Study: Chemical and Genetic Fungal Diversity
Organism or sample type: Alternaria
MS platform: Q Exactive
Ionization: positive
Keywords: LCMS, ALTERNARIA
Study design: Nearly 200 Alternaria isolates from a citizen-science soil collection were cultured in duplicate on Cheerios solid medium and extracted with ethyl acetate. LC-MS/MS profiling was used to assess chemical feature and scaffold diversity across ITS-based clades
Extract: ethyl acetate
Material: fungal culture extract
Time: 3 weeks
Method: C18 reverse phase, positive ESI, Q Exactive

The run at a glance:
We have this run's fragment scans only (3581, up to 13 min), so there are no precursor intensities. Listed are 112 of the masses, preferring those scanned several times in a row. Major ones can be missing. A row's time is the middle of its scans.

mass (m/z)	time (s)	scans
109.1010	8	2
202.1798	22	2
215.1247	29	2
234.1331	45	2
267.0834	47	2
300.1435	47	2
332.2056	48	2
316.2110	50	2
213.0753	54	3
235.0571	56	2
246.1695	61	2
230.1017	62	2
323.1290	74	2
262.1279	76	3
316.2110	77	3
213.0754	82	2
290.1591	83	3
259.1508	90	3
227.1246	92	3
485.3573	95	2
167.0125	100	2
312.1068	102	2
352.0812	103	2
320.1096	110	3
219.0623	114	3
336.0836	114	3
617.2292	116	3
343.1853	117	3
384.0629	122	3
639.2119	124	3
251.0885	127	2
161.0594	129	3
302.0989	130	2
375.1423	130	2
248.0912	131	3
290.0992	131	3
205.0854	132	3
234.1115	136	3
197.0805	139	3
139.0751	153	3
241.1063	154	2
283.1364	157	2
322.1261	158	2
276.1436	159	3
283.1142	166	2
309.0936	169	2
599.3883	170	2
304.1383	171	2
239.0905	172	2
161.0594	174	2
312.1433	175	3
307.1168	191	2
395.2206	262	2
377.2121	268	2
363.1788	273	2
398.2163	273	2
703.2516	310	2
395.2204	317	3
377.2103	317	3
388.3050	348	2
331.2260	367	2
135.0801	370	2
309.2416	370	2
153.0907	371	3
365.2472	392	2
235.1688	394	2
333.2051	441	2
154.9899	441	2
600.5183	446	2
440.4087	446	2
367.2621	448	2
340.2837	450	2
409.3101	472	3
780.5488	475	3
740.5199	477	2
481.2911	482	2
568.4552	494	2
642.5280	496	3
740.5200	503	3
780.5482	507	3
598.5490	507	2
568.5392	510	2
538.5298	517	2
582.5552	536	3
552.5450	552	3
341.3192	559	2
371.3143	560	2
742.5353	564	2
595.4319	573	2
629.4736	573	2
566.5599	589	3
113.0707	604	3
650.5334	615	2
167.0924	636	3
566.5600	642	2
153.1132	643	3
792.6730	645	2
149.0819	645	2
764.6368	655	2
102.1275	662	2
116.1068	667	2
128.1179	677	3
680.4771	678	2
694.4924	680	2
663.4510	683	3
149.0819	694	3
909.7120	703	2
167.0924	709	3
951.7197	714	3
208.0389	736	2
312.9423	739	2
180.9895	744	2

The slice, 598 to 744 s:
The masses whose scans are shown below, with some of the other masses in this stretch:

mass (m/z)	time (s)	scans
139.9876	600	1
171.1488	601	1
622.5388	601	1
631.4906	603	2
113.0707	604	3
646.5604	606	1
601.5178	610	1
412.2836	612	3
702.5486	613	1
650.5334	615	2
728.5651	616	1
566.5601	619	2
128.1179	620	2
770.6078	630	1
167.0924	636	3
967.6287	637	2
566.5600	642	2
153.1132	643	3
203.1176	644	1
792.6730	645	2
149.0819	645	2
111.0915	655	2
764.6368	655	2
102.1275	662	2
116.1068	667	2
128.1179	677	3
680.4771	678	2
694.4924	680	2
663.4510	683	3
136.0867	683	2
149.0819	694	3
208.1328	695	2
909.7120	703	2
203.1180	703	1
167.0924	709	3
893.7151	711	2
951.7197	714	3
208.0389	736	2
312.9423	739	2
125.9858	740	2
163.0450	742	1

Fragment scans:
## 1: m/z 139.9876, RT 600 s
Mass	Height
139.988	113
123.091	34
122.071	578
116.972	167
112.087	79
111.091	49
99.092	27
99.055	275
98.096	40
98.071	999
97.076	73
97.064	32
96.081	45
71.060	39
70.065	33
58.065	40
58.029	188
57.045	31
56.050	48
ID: No annotation.

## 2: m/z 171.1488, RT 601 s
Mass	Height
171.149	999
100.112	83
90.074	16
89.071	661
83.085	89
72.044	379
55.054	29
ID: C9H19N2O+; most likely C9H18N2O as [M+H]+. No structure assigned.
Ranked candidates for C9H18N2O [M+H]+: 3-Cyclohexyl-1,1-dimethylurea, CN(C)C(=O)NC1CCCCC1 28% | other 72%
Peak assignments: 55.054 = C4H7+ (loss of C5H12N2O) | 72.044 = C3H6NO+ (loss of C6H13N) | 83.085 = C6H11+ (loss of C3H8N2O) | 89.071 = C3H9N2O+ (loss of C6H10) | 100.112 = C6H14N+ (loss of C3H5NO) | 171.149 = precursor

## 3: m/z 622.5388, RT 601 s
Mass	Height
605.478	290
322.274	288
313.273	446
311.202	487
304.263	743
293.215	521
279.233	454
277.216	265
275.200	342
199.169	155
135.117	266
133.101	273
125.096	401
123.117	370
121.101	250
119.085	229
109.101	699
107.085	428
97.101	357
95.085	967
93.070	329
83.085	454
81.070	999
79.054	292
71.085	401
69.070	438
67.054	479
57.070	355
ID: Best ion formula, uncertain: C38H72NO5+.
Peak assignments: 57.070 = C4H9+ | 67.054 = C5H7+ | 69.070 = C5H9+ | 71.085 = C5H11+ | 79.054 = C6H7+ | 81.070 = C6H9+ | 83.085 = C6H11+ | 93.070 = C7H9+ | 95.085 = C7H11+ | 97.101 = C7H13+ | 107.085 = C8H11+ | 109.101 = C8H13+ | 119.085 = C9H11+ | 123.117 = C9H15+ | 125.096 = C8H13O+ | 133.101 = C10H13+ | 135.117 = C10H15+ | 199.169 = C12H23O2+ | 275.200 = C18H27O2+ | 277.216 = C18H29O2+ | 304.263 = C20H34NO+ | 313.273 = C19H37O3+ | 322.274 = C20H36NO2+

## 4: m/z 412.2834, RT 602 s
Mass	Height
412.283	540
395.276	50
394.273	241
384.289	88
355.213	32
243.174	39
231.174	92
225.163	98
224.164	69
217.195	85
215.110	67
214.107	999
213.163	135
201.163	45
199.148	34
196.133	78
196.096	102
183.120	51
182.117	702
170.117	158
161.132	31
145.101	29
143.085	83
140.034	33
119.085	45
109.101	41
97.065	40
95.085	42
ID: The ion is C26H38NO3+. Likely class: Prenol lipids.
Peak assignments: 95.085 = C7H11+ | 97.065 = C6H9O+ | 109.101 = C8H13+ | 119.085 = C9H11+ | 143.085 = C11H11+ | 170.117 = C9H16NO2+ | 182.117 = C10H16NO2+ | 196.096 = C10H14NO3+ | 196.133 = C11H18NO2+ | 201.163 = C15H21+ | 213.163 = C16H21+ (loss of C10H17NO3) | 217.195 = C16H25+ (loss of C10H13NO3) | 224.164 = C13H22NO2+ (loss of C13H16O) | 225.163 = C17H21+ (loss of C9H17NO3) | 231.174 = C16H23O+ (loss of C10H15NO2) | 384.289 = C25H38NO2+ (loss of CO) | 394.273 = C26H36NO2+ (loss of H2O) | 412.283 = precursor

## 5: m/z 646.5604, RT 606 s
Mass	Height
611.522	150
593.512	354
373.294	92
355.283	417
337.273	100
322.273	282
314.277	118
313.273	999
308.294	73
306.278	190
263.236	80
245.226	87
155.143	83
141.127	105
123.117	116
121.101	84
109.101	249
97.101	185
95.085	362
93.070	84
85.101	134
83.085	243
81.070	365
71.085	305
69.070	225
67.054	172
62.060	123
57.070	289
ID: The ion is C37H76NO7+.
Peak assignments: 57.070 = C4H9+ | 67.054 = C5H7+ | 69.070 = C5H9+ | 71.085 = C5H11+ | 81.070 = C6H9+ | 83.085 = C6H11+ | 85.101 = C6H13+ | 93.070 = C7H9+ | 95.085 = C7H11+ | 97.101 = C7H13+ | 109.101 = C8H13+ | 123.117 = C9H15+ | 141.127 = C9H17O+ | 155.143 = C10H19O+ | 245.226 = C18H29+ | 263.236 = C18H31O+ | 306.278 = C20H36NO+ | 308.294 = C20H38NO+ | 313.273 = C19H37O3+ | 322.273 = C20H36NO2+ | 337.273 = C21H37O3+ | 355.283 = C21H39O4+ | 373.294 = C21H41O5+ | 593.512 = C37H69O5+ (loss of 2 H2O + NH3) | 611.522 = C37H71O6+ (loss of H2O + NH3)

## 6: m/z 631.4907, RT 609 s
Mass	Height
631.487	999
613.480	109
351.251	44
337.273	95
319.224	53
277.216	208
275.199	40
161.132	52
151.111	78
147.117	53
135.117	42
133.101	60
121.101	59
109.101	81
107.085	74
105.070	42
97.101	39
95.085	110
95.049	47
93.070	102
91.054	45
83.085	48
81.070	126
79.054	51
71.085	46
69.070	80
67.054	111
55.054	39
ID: Precursor loses H2O to 613.480. Formula candidates: C39H67O6+, score 0.87. Top candidate: [M+H]+ of C39H66O6. Under C39H67O6+: peaks explained: 613.480 C39H65O5+, 351.251 C21H35O4+, 337.273 C21H37O3+, 277.216 C18H29O2+, 275.199 C18H27O2+, 161.132 C12H17+, 151.111 C10H15O+, 147.117 C11H15+, 135.117 C10H15+, 133.101 C10H13+, 109.101 C8H13+, 107.085 C8H11+, 105.070 C8H9+, 97.101 C7H13+, 95.085 C7H11+, 95.049 C6H7O+, 93.070 C7H9+, 91.054 C7H7+, 83.085 C6H11+, 81.070 C6H9+, 79.054 C6H7+, 71.085 C5H11+, 69.070 C5H9+, 67.054 C5H7+, 55.054 C4H7+. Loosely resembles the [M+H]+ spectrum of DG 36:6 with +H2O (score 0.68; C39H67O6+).

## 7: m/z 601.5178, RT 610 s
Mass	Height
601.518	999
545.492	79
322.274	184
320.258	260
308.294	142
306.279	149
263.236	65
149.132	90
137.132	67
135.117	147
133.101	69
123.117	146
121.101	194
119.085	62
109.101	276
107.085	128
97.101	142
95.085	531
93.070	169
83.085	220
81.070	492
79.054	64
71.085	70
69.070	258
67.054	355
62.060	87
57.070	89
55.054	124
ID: C39H69O4+; most likely C39H70O5 as [M+H-H2O]+. No structure assigned. Likely class: Glycerolipids.
Peak assignments: 55.054 = C4H7+ | 57.070 = C4H9+ | 67.054 = C5H7+ | 69.070 = C5H9+ | 71.085 = C5H11+ | 79.054 = C6H7+ | 81.070 = C6H9+ | 83.085 = C6H11+ | 93.070 = C7H9+ | 95.085 = C7H11+ | 97.101 = C7H13+ | 107.085 = C8H11+ | 109.101 = C8H13+ | 119.085 = C9H11+ | 123.117 = C9H15+ | 133.101 = C10H13+ | 135.117 = C10H15+ | 137.132 = C10H17+ | 149.132 = C11H17+ | 263.236 = C18H31O+ | 545.492 = C36H65O3+ (loss of C3H4O) | 601.518 = precursor

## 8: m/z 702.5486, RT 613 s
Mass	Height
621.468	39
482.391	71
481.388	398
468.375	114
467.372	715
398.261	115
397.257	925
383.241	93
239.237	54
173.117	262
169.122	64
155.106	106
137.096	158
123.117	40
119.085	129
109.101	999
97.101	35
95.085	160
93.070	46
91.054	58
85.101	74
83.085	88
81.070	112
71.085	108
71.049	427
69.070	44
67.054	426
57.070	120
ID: C39H76NO9+; most likely C39H72O9 as [M+NH4]+. No structure assigned.
Peak assignments: 57.070 = C4H9+ | 67.054 = C5H7+ | 69.070 = C5H9+ | 71.049 = C4H7O+ | 71.085 = C5H11+ | 81.070 = C6H9+ | 83.085 = C6H11+ | 85.101 = C6H13+ | 91.054 = C7H7+ | 93.070 = C7H9+ | 95.085 = C7H11+ | 109.101 = C8H13+ | 119.085 = C9H11+ | 137.096 = C9H13O+ | 155.106 = C9H15O2+ | 169.122 = C10H17O2+ | 173.117 = C9H17O3+ | 239.237 = C16H31O+ | 383.241 = C21H35O6+ | 467.372 = C28H51O5+ | 481.388 = C29H53O5+

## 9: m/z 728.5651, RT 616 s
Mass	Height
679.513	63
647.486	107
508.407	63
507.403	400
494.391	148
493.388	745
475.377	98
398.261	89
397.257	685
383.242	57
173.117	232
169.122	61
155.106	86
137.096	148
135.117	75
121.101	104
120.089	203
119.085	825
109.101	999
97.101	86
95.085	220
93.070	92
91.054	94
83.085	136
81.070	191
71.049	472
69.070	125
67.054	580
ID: C41H78NO9+; most likely C41H74O9 as [M+NH4]+. No structure assigned.
Peak assignments: 67.054 = C5H7+ | 69.070 = C5H9+ | 71.049 = C4H7O+ | 81.070 = C6H9+ | 83.085 = C6H11+ | 91.054 = C7H7+ | 93.070 = C7H9+ | 95.085 = C7H11+ | 97.101 = C7H13+ | 109.101 = C8H13+ | 119.085 = C9H11+ | 135.117 = C10H15+ | 137.096 = C9H13O+ | 155.106 = C9H15O2+ | 169.122 = C10H17O2+ | 173.117 = C9H17O3+ | 383.242 = C21H35O6+ | 397.257 = C22H37O6+ | 493.388 = C30H53O5+ | 507.403 = C31H55O5+ | 647.486 = C39H67O7+ | 679.513 = C40H71O8+

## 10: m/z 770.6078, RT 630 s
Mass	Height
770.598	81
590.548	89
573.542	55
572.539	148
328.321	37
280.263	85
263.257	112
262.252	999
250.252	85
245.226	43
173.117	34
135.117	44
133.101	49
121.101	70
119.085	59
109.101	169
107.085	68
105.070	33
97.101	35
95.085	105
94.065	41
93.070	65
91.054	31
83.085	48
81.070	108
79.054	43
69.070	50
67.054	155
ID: By mass alone: 119.085 C9H11+, 109.101 C8H13+, 107.085 C8H11+, 95.085 C7H11+, 93.070 C7H9+, 81.070 C6H9+, 69.070 C5H9+, 67.054 C5H7+.

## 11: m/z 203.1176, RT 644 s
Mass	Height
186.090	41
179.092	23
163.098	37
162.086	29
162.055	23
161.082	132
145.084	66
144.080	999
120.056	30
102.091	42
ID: The ion is C12H15N2O+. Likely class: Indoles and derivatives.
Peak assignments: 144.080 = C10H10N+ (loss of C2H5NO) | 186.090 = C12H12NO+ (loss of NH3)

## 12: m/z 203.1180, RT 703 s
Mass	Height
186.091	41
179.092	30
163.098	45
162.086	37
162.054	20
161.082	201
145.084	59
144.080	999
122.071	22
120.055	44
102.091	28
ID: The ion is C12H15N2O+. Likely class: Indoles and derivatives.
Peak assignments: 144.080 = C10H10N+ (loss of C2H5NO) | 186.091 = C12H12NO+ (loss of NH3)

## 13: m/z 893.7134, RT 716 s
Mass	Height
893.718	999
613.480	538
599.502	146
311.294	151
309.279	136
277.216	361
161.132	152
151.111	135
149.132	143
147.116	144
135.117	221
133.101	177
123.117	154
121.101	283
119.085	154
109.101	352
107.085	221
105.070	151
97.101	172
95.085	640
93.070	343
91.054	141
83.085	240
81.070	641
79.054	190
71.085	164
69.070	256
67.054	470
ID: By mass alone: 161.132 C12H17+, 151.111 C10H15O+, 149.132 C11H17+, 147.116 C11H15+, 135.117 C10H15+, 133.101 C10H13+, 123.117 C9H15+, 119.085 C9H11+, 109.101 C8H13+, 107.085 C8H11+, 105.070 C8H9+, 97.101 C7H13+, 95.085 C7H11+, 93.070 C7H9+, 91.054 C7H7+, 83.085 C6H11+, 81.070 C6H9+, 79.054 C6H7+, 71.085 C5H11+, 69.070 C5H9+, 67.054 C5H7+. Possible markers: 91.054 (benzyl or tropylium).

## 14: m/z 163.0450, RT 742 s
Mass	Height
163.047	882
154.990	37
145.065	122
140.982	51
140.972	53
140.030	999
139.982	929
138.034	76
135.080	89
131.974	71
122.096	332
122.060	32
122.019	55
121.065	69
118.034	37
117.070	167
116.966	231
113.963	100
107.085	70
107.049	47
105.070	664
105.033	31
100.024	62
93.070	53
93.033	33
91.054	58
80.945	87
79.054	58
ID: By mass alone: 117.070 C9H9+, 91.054 C7H7+.

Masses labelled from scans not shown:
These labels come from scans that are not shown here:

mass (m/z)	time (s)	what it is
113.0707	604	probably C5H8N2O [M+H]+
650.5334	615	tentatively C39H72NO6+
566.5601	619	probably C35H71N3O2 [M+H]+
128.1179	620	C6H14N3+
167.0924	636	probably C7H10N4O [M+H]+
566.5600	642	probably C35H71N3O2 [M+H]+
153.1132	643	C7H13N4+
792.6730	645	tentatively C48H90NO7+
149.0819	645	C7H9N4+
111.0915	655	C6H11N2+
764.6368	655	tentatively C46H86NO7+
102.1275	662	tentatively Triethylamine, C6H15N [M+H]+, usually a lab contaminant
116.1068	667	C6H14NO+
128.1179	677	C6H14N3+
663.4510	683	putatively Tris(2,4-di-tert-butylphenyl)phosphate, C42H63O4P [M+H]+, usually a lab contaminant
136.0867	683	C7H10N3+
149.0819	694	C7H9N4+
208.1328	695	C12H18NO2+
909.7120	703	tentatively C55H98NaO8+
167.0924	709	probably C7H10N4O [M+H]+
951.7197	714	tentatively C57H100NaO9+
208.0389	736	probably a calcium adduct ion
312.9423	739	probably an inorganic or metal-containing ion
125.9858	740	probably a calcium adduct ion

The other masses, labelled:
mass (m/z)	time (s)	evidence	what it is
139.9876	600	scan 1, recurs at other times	not assigned (perhaps background, or a peak's tail)
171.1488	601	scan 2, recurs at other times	probably C9H18N2O [M+H]+ (perhaps background, or a peak's tail)
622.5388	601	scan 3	tentatively C38H72NO5+
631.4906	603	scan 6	not assigned
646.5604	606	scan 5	C37H76NO7+
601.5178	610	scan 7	probably C39H70O5 [M+H-H2O]+
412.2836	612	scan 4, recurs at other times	C26H38NO3+ (perhaps background, or a peak's tail)
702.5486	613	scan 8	probably C39H72O9 [M+NH4]+
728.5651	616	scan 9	probably C41H74O9 [M+NH4]+
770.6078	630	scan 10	not assigned
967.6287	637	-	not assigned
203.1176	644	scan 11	C12H15N2O+
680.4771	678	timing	probably [M+NH4]+ of the molecule that gives 663.4510 (putatively Tris(2,4-di-tert-butylphenyl)phosphate), usually a lab contaminant
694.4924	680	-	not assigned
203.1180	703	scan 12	C12H15N2O+
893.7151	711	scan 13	not assigned
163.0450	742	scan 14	not assigned

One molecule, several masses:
- At 683 s, 2 masses probably come from one molecule, putatively Tris(2,4-di-tert-butylphenyl)phosphate (C42H63O4P), usually a lab contaminant: 663.4510 [M+H]+ and 680.4771 [M+NH4]+.